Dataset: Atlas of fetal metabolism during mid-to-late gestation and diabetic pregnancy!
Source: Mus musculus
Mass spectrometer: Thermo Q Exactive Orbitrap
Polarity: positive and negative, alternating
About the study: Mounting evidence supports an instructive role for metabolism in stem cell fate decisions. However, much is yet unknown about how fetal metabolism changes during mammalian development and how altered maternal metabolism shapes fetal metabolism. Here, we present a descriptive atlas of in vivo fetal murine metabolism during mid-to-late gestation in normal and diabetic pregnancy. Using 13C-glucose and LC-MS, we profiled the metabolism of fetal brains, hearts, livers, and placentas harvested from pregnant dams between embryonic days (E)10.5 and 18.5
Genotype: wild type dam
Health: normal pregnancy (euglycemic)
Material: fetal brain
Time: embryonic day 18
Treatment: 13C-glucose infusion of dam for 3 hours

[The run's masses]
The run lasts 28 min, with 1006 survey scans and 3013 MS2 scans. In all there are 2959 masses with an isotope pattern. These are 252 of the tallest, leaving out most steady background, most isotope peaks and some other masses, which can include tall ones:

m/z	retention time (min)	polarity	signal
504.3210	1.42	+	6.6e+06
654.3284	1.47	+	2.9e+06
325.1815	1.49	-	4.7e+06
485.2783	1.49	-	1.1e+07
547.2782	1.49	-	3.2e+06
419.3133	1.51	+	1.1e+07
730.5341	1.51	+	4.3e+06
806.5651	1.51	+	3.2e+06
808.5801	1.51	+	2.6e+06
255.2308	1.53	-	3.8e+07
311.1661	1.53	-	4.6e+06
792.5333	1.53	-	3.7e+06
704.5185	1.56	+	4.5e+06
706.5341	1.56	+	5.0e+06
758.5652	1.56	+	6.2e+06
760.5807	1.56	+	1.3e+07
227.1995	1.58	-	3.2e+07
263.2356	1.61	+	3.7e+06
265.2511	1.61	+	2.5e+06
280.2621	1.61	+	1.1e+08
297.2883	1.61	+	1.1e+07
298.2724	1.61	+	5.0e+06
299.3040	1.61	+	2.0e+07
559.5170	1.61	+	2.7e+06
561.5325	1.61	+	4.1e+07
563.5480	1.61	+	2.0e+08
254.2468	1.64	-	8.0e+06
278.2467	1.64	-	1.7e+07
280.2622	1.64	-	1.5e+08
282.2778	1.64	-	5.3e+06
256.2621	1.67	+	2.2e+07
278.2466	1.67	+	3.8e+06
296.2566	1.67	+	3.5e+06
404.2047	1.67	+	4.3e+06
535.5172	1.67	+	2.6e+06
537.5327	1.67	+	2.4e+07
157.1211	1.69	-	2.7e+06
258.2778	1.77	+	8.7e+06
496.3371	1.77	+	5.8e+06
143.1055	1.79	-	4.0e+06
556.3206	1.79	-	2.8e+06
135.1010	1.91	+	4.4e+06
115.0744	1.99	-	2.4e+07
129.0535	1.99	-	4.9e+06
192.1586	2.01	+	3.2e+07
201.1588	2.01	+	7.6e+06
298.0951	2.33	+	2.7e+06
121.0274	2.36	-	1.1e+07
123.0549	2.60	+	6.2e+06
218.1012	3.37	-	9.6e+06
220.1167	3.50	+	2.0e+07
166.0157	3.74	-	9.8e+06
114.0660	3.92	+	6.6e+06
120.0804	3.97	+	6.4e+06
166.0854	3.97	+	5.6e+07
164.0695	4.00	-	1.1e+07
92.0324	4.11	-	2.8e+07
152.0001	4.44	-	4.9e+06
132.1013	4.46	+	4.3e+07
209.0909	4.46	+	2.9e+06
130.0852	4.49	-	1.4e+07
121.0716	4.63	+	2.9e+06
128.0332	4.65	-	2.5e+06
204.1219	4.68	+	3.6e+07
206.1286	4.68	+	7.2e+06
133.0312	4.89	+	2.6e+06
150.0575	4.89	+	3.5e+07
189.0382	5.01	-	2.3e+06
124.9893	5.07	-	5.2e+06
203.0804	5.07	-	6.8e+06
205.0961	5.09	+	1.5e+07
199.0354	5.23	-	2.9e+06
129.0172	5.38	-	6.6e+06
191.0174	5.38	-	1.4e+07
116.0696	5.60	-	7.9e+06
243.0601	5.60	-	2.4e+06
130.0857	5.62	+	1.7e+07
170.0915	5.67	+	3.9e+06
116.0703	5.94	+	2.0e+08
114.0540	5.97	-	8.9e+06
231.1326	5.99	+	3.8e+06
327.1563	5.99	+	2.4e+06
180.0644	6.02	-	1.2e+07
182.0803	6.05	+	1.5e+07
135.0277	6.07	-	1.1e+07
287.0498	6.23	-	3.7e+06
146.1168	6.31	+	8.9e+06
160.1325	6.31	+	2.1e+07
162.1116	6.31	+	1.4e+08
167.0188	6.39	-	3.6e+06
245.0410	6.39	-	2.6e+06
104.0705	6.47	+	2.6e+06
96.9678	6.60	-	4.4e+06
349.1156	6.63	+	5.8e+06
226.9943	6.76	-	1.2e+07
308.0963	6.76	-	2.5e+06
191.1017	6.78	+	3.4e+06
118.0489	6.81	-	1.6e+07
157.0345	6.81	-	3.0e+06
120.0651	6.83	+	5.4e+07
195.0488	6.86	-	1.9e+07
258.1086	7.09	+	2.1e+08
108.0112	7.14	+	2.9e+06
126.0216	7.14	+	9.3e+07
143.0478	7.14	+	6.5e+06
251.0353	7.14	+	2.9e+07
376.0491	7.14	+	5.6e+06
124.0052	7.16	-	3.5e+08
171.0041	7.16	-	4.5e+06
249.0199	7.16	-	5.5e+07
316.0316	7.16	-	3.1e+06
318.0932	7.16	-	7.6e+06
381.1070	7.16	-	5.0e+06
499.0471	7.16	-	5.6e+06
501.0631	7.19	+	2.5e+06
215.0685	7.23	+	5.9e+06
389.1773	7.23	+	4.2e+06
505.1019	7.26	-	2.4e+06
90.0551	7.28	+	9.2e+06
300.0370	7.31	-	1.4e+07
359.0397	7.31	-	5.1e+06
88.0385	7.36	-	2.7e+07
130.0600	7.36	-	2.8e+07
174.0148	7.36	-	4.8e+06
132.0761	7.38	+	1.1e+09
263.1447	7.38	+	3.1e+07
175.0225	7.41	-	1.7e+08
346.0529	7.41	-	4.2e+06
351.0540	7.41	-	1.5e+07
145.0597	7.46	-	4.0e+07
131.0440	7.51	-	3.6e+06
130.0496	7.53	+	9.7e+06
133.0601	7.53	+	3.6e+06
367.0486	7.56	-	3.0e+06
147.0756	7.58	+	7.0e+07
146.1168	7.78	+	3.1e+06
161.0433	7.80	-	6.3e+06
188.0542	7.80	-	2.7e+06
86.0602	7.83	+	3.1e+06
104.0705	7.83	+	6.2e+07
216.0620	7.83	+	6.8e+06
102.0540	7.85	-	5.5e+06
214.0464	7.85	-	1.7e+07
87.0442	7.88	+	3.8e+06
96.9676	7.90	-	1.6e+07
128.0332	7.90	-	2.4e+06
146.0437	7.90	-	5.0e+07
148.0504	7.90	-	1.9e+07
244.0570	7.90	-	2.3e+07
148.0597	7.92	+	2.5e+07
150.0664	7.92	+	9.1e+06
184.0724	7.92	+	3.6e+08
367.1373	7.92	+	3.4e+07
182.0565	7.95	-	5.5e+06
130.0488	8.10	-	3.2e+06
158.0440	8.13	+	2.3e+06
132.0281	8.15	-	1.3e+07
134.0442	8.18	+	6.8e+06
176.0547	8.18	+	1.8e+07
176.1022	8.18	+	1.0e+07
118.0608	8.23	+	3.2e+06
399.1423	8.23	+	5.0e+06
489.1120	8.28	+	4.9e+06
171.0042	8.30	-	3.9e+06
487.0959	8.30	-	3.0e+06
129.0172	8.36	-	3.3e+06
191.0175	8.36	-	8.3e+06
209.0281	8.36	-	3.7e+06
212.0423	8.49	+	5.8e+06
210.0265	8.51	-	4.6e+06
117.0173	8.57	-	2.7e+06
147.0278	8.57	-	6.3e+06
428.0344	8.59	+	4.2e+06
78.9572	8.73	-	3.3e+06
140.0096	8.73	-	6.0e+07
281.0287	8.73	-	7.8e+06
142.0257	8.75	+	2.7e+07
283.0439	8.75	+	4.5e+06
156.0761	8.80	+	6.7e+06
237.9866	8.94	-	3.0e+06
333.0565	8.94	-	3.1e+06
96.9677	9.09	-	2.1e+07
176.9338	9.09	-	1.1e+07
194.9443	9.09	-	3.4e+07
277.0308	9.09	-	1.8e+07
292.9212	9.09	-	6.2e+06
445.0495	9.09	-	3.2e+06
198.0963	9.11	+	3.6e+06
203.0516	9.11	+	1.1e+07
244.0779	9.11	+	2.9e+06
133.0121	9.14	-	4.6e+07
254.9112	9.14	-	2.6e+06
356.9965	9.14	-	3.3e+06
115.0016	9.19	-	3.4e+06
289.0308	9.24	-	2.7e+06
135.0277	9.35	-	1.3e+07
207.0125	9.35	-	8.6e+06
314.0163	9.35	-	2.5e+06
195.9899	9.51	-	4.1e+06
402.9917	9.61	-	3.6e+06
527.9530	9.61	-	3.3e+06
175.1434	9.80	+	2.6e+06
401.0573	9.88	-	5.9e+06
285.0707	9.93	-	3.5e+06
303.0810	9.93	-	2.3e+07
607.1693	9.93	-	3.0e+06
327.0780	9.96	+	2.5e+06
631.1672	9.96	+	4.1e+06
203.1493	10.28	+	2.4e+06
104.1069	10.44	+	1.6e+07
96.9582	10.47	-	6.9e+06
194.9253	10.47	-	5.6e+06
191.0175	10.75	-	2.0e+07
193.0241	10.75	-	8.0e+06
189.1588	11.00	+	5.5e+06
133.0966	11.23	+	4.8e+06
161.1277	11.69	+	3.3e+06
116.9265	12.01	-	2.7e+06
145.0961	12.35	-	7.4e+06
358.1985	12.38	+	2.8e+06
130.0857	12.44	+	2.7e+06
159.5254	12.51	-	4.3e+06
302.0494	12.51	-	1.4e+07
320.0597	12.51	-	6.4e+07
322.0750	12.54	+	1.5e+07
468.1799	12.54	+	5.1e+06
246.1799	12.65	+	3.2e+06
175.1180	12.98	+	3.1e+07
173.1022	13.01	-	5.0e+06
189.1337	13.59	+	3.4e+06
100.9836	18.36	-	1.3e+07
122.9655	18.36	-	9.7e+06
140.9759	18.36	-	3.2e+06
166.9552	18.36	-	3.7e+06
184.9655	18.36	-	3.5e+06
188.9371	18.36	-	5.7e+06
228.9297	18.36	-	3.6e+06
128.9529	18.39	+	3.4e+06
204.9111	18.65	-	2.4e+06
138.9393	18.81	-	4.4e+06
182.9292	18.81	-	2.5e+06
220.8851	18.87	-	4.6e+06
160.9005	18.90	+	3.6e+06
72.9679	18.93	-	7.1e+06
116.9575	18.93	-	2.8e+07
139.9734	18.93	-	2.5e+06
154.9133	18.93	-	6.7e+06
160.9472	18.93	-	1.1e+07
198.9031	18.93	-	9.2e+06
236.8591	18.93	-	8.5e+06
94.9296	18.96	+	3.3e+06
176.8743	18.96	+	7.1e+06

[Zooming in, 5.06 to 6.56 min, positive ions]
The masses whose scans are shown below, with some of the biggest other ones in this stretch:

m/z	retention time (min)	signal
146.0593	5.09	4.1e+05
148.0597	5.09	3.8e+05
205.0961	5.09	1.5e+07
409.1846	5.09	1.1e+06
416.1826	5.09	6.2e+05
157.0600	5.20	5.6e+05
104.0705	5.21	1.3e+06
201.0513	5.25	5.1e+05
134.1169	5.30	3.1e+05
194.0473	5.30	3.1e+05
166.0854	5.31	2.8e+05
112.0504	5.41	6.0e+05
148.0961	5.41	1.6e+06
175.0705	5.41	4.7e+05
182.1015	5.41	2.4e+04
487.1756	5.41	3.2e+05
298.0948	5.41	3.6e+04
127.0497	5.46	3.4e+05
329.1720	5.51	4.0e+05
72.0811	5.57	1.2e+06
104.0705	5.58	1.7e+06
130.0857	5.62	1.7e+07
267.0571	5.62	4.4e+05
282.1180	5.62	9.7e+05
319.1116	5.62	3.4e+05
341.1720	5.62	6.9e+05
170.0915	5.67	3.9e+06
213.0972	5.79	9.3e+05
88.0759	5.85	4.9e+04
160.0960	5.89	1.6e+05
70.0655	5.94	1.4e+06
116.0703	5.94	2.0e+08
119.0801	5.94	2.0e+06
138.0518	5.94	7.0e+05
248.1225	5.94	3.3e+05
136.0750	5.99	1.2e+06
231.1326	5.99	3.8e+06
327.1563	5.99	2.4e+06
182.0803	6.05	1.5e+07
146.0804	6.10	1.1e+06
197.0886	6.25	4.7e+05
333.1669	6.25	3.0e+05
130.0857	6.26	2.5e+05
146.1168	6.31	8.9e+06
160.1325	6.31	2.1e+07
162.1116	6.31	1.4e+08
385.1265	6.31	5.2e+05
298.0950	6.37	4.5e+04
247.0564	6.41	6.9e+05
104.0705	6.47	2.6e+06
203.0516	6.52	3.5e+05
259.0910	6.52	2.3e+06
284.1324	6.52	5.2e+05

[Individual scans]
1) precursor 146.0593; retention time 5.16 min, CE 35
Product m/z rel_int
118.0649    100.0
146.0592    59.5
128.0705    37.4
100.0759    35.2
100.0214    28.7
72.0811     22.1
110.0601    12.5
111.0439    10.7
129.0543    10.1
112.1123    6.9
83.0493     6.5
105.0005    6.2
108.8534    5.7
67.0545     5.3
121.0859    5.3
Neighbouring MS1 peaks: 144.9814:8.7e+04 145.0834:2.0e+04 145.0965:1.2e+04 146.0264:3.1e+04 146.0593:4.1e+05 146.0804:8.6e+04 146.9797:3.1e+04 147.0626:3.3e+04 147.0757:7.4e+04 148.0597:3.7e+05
Tentative composition C9H8NO+.

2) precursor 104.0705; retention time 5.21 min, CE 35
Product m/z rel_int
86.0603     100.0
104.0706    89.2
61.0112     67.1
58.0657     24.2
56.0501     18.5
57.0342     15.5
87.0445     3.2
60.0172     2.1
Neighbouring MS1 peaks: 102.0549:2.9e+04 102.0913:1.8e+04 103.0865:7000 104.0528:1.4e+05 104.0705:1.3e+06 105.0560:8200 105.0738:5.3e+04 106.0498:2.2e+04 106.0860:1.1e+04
[M+H]+ of C4H9NO2; best candidate, uncertain: 3-aminoisobutanoic acid, CC(CN)C(=O)O.
Candidates for C4H9NO2 [M+H]+, with the chance of each:
  3-aminoisobutanoic acid, CC(CN)C(=O)O (0.61)
  none of these (0.39)
Peak assignments:
  104.0706 C4H10NO2+ precursor
  86.0603 C4H8NO+ (H2O lost)
  58.0657 C3H8N+ (CH2O2 lost)
  57.0342 C3H5O+ (CH5NO lost)
  56.0501 C3H6N+ (CH4O2 lost)

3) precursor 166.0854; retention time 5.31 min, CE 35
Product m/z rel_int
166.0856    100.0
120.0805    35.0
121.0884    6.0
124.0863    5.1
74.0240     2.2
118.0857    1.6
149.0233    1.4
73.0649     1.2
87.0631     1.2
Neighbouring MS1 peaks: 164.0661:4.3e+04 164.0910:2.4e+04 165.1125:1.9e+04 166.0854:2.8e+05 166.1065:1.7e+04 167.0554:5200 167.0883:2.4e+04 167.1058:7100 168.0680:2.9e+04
[M+H]+ of C9H11NO2, probably Phenylalanine, NC(Cc1ccccc1)C(=O)O.
Candidates for C9H11NO2 [M+H]+, with the chance of each:
  Phenylalanine, NC(Cc1ccccc1)C(=O)O (0.85)
  none of these (0.15)
Peak assignments:
  166.0856 C9H12NO2+ precursor
  121.0884 C8H11N+•
  120.0805 C8H10N+ phenylalanine immonium
  74.0240 C2H4NO2+ (C7H8 lost)

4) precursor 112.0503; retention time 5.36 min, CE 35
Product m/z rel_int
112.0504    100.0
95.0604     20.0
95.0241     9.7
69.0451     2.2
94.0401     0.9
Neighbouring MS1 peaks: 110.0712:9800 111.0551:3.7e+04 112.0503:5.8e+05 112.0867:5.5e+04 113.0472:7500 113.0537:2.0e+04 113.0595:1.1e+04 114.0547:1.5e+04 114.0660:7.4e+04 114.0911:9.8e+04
Composition C4H6N3O+; not identified further.

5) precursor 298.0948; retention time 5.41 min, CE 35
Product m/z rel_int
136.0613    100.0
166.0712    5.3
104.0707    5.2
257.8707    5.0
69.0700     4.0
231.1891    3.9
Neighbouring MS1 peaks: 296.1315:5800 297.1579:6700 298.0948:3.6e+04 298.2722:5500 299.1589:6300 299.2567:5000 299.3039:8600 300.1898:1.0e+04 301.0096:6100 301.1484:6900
Tentative composition C11H16N5O3S+.
Candidates for C11H15N5O3S [M+H]+, with the chance of each:
  5'-methylthioadenosine, CSCC1OC(n2cnc3c(N)ncnc32)C(O)C1O (0.26)
  none of these (0.74)
Peak assignments:
  166.0712 C6H8N5O+
  136.0613 C5H6N5+
  104.0707 C4H10NO2+

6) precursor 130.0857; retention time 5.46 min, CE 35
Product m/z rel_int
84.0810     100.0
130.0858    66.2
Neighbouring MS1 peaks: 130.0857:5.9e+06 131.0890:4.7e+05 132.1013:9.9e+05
Ion C6H12NO2+, likely [M+H]+ of C6H11NO2; structure open.
Candidates for C6H11NO2 [M+H]+, with the chance of each:
  Pipecolic acid, O=C(O)C1CCCCN1 (0.11)
  cycloleucine, NC1(C(=O)O)CCCC1 (0.04)
  none of these (0.85)
Peak assignments:
  130.0858 C6H12NO2+ precursor
  84.0810 C5H10N+ (CH2O2 lost)

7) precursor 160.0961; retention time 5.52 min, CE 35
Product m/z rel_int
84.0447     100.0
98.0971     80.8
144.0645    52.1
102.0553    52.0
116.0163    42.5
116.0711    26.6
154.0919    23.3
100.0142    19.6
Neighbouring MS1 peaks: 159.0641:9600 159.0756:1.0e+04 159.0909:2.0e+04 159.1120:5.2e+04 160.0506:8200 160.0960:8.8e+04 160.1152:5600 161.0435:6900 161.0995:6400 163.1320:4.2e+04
Ion C7H14NO3+, likely [M+H]+ of C7H13NO3; structure open.
Candidates for C7H13NO3 [M+H]+, with the chance of each:
  3-hydroxy-2-(prop-2-enylamino)butanoic acid, C=CCNC(C(=O)O)C(C)O (0.06)
  1-(1-hydroxyethyl)pyrrolidine-2-carboxylic acid, CC(O)N1CCCC1C(=O)O (0.04)
  none of these (0.90)
Peak assignments:
  144.0645 C6H10NO3+ (CH4 lost)
  116.0711 C5H10NO2+ (C2H4O lost)
  102.0553 C4H8NO2+ (C3H6O lost)
  98.0971 C6H12N+ (CH2O3 lost)
  84.0447 C4H6NO+ (C3H8O2 lost)

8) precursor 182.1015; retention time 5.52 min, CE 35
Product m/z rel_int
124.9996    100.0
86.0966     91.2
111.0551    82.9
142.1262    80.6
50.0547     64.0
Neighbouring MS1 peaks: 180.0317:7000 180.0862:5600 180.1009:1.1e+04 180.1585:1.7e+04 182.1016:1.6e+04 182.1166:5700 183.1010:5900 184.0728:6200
Composition C6H16NO5+; not identified further. This ion alone may not settle the call. Some main peaks are unassigned, so the spectrum may be mixed.

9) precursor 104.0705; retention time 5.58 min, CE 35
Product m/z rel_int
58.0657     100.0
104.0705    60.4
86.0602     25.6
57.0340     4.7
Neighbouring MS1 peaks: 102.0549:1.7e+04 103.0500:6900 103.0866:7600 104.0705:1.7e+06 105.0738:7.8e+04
[M+H]+ of C4H9NO2, probably 3-aminoisobutanoic acid, CC(CN)C(=O)O.
Candidates for C4H9NO2 [M+H]+, with the chance of each:
  3-aminoisobutanoic acid, CC(CN)C(=O)O (0.70)
  none of these (0.30)
Peak assignments:
  104.0705 C4H10NO2+ precursor
  86.0602 C4H8NO+ (H2O lost)
  58.0657 C3H8N+ (CH2O2 lost)
  57.0340 C3H5O+ (CH5NO lost)

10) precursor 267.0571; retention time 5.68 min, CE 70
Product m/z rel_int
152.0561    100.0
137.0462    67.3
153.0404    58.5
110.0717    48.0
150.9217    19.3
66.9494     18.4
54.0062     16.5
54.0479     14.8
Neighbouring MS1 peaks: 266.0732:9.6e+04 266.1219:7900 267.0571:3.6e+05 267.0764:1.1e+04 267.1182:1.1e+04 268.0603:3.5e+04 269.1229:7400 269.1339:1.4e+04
Likely Pseudouridine, O=c1[nH]cc(C2OC(CO)C(O)C2O)c(=O)[nH]1 or a close isomer (C9H12N2O6, [M+Na]+). This ion alone may not settle the call.
Peak assignments:
  137.0462 C7H7NO2+•

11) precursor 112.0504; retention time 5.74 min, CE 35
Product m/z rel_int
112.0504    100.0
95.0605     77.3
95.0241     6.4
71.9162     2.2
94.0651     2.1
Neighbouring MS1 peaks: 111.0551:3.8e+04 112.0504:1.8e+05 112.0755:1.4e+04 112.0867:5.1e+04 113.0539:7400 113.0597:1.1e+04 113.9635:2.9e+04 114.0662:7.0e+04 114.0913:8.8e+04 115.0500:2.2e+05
Composition C4H6N3O+; not identified further. A better scan would help confirm this.

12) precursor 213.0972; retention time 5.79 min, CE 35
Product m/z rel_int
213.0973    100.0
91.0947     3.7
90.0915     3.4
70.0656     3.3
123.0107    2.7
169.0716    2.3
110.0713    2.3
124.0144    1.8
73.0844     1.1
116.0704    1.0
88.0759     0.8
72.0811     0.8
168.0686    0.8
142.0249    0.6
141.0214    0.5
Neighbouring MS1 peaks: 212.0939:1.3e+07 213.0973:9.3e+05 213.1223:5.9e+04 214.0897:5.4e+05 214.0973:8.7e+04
Composition C7H18NO4S+; not identified further. The selected precursor is its M+1 isotope peak.

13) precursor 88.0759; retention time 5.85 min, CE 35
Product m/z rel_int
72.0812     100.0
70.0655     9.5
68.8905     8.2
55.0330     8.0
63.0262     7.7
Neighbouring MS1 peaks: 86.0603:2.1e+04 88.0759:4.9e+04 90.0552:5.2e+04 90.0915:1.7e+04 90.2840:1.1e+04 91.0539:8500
Fragments with one fitting formula: 72.0812 C4H10N+, 70.0655 C4H8N+. Formula: undetermined. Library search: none.

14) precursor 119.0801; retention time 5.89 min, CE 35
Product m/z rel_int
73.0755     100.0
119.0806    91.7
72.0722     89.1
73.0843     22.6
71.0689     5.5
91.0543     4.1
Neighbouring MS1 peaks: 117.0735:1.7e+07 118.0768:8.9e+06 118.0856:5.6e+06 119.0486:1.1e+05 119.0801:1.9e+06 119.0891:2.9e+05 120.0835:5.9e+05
Losses from the precursor: CH2O2 to 73.0755. Fragments with one fitting formula: 73.0755 C3H9N2+. Formula: undetermined. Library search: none.

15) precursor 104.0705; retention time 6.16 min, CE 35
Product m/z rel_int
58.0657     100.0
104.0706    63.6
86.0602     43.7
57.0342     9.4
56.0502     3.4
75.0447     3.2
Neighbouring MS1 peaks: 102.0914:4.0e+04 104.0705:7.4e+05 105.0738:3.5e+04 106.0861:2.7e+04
[M+H]+ of C4H9NO2, probably 3-aminoisobutanoic acid, CC(CN)C(=O)O.
Candidates for C4H9NO2 [M+H]+, with the chance of each:
  3-aminoisobutanoic acid, CC(CN)C(=O)O (0.70)
  none of these (0.30)
Peak assignments:
  104.0706 C4H10NO2+ precursor
  86.0602 C4H8NO+ (H2O lost)
  58.0657 C3H8N+ (CH2O2 lost)
  57.0342 C3H5O+ (CH5NO lost)

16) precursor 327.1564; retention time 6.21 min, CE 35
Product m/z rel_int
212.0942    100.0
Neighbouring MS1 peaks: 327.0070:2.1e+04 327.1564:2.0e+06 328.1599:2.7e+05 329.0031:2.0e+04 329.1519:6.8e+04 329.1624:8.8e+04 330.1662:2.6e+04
Candidate ion formulas, none certain: C12H27N2O6S+, score 0.79. Top candidate: [M+H]+ of C12H26N2O6S. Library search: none.

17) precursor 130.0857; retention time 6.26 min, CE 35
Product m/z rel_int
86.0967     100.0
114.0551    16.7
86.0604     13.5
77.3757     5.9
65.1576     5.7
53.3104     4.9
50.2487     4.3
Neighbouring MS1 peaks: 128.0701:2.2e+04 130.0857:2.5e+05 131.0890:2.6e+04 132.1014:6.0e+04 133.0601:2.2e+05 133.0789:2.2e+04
Composition C6H12NO2+; not identified further.
Peak assignments:
  114.0551 C5H8NO2+ (CH4 lost)
  86.0967 C5H12N+ (CO2 lost)
  86.0604 C4H8NO+ (C2H4O lost)

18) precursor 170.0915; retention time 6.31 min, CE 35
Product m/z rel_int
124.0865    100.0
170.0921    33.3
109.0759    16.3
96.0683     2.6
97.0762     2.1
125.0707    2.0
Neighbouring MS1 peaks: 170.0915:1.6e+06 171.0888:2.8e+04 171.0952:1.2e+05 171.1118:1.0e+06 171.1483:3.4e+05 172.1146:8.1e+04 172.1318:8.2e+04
[M+H]+ of C7H11N3O2, probably 1-Methyl-L-histidine, Cn1cnc(CC(N)C(=O)O)c1.
Candidates for C7H11N3O2 [M+H]+, with the chance of each:
  1-Methyl-L-histidine, Cn1cnc(CC(N)C(=O)O)c1 (0.79)
  3-methylhistidine, Cn1cncc1CC(N)C(=O)O (0.04)
  none of these (0.17)
Peak assignments:
  170.0921 C7H12N3O2+ precursor
  124.0865 C6H10N3+ (CH2O2 lost)
  109.0759 C6H9N2+ (CH3NO2 lost)

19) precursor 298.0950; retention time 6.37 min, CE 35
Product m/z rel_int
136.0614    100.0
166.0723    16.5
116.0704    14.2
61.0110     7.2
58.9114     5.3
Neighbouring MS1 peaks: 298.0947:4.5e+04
[M+H]+ of C11H15N5O3S; best candidate, uncertain: 5'-methylthioadenosine, CSCC1OC(n2cnc3c(N)ncnc32)C(O)C1O.
Candidates for C11H15N5O3S [M+H]+, with the chance of each:
  5'-methylthioadenosine, CSCC1OC(n2cnc3c(N)ncnc32)C(O)C1O (0.66)
  CSC1C(O)C(CO)OC1n1cnc2c(N)ncnc21 (0.06)
  none of these (0.28)
Peak assignments:
  166.0723 C6H8N5O+
  136.0614 C5H6N5+
  116.0704 C5H10NO2+
  61.0110 C2H5S+

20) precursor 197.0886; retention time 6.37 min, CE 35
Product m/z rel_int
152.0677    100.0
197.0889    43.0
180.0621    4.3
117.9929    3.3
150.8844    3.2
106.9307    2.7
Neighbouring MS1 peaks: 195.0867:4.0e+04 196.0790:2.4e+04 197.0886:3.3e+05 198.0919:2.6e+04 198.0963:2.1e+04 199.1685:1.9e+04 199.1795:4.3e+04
Tentative composition C7H14N2NaO3+.
Candidates for C7H14N2O3 [M+Na]+, with the chance of each:
  N-epsilon-Formyl-L-lysine, NC(CCCCNC=O)C(=O)O (0.12)
  N-Alpha-Acetyl-Ornithine, CC(=O)NC(CCCN)C(=O)O (0.07)
  none of these (0.81)
Peak assignments:
  197.0889 C7H14N2NaO3+ precursor
  180.0621 C7H11NNaO3+ (NH3 lost)
  152.0677 C6H11NNaO2+ (CH3NO lost)

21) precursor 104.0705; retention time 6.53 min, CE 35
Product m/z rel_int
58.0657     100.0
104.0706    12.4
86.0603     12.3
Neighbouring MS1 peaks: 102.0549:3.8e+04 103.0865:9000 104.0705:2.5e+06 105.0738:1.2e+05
[M+H]+ of C4H9NO2, probably 3-aminoisobutanoic acid, CC(CN)C(=O)O.
Candidates for C4H9NO2 [M+H]+, with the chance of each:
  3-aminoisobutanoic acid, CC(CN)C(=O)O (0.70)
  none of these (0.30)
Peak assignments:
  104.0706 C4H10NO2+ precursor
  86.0603 C4H8NO+ (H2O lost)
  58.0657 C3H8N+ (CH2O2 lost)

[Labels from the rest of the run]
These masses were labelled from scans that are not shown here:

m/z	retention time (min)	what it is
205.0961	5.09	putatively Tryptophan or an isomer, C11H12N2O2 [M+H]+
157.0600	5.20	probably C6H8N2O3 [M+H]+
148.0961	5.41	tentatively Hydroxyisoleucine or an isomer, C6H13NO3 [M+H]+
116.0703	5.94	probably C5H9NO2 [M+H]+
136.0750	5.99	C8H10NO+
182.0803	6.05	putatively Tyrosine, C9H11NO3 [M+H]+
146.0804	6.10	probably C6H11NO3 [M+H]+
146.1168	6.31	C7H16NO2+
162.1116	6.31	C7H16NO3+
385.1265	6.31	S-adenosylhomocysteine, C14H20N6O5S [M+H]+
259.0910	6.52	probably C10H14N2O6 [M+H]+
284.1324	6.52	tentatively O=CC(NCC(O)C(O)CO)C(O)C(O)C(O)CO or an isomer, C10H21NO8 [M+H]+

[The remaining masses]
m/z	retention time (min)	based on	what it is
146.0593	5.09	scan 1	tentatively C9H8NO+
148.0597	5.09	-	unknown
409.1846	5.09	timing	probably [2M+H]+ of the molecule that gives 205.0961 (putatively Tryptophan or an isomer)
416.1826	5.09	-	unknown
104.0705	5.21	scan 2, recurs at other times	tentatively 3-aminoisobutanoic acid, C4H9NO2 [M+H]+ (perhaps background, or a peak's tail)
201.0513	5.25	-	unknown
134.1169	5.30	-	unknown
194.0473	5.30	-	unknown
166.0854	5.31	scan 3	likely Phenylalanine, C9H11NO2 [M+H]+
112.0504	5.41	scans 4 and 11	probably C4H6N3O+
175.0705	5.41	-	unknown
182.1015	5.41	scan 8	probably C6H16NO5+ (the spectrum may be mixed)
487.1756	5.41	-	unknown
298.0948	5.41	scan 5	tentatively C11H16N5O3S+
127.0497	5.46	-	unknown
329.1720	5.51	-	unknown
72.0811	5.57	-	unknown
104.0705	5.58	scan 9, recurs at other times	likely 3-aminoisobutanoic acid, C4H9NO2 [M+H]+ (perhaps background, or a peak's tail)
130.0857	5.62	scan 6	probably C6H11NO2 [M+H]+
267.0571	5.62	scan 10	likely Pseudouridine or an isomer, C9H12N2O6 [M+Na]+
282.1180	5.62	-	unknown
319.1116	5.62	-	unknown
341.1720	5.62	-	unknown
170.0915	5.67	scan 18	likely 1-Methyl-L-histidine, C7H11N3O2 [M+H]+
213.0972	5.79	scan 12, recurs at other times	perhaps an isotope peak of C7H18NO4S+ (perhaps background, or a peak's tail)
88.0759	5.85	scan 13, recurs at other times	unknown (perhaps background, or a peak's tail)
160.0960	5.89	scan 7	probably C7H13NO3 [M+H]+
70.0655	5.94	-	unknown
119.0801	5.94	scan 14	unknown
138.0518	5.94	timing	probably [M+Na]+ of the molecule that gives 116.0703 (C5H9NO2)
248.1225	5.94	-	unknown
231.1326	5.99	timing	probably [2M+H]+ of the molecule that gives 116.0703 (C5H9NO2)
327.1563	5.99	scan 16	unknown
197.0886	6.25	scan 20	tentatively C7H14N2NaO3+
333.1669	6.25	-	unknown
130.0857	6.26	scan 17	C6H12NO2+
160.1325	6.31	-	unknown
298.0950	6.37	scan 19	tentatively 5'-methylthioadenosine, C11H15N5O3S [M+H]+
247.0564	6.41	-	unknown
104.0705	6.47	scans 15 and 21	likely 3-aminoisobutanoic acid, C4H9NO2 [M+H]+
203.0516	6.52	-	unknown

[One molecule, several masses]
- At 5.09 min, 2 masses probably come from one molecule, putatively Tryptophan or an isomer (C11H12N2O2): 205.0961 [M+H]+ and 409.1846 [2M+H]+.
- At 5.94 min, 3 masses probably come from one molecule, C5H9NO2: 116.0703 [M+H]+, 138.0518 [M+Na]+ and 231.1326 [2M+H]+.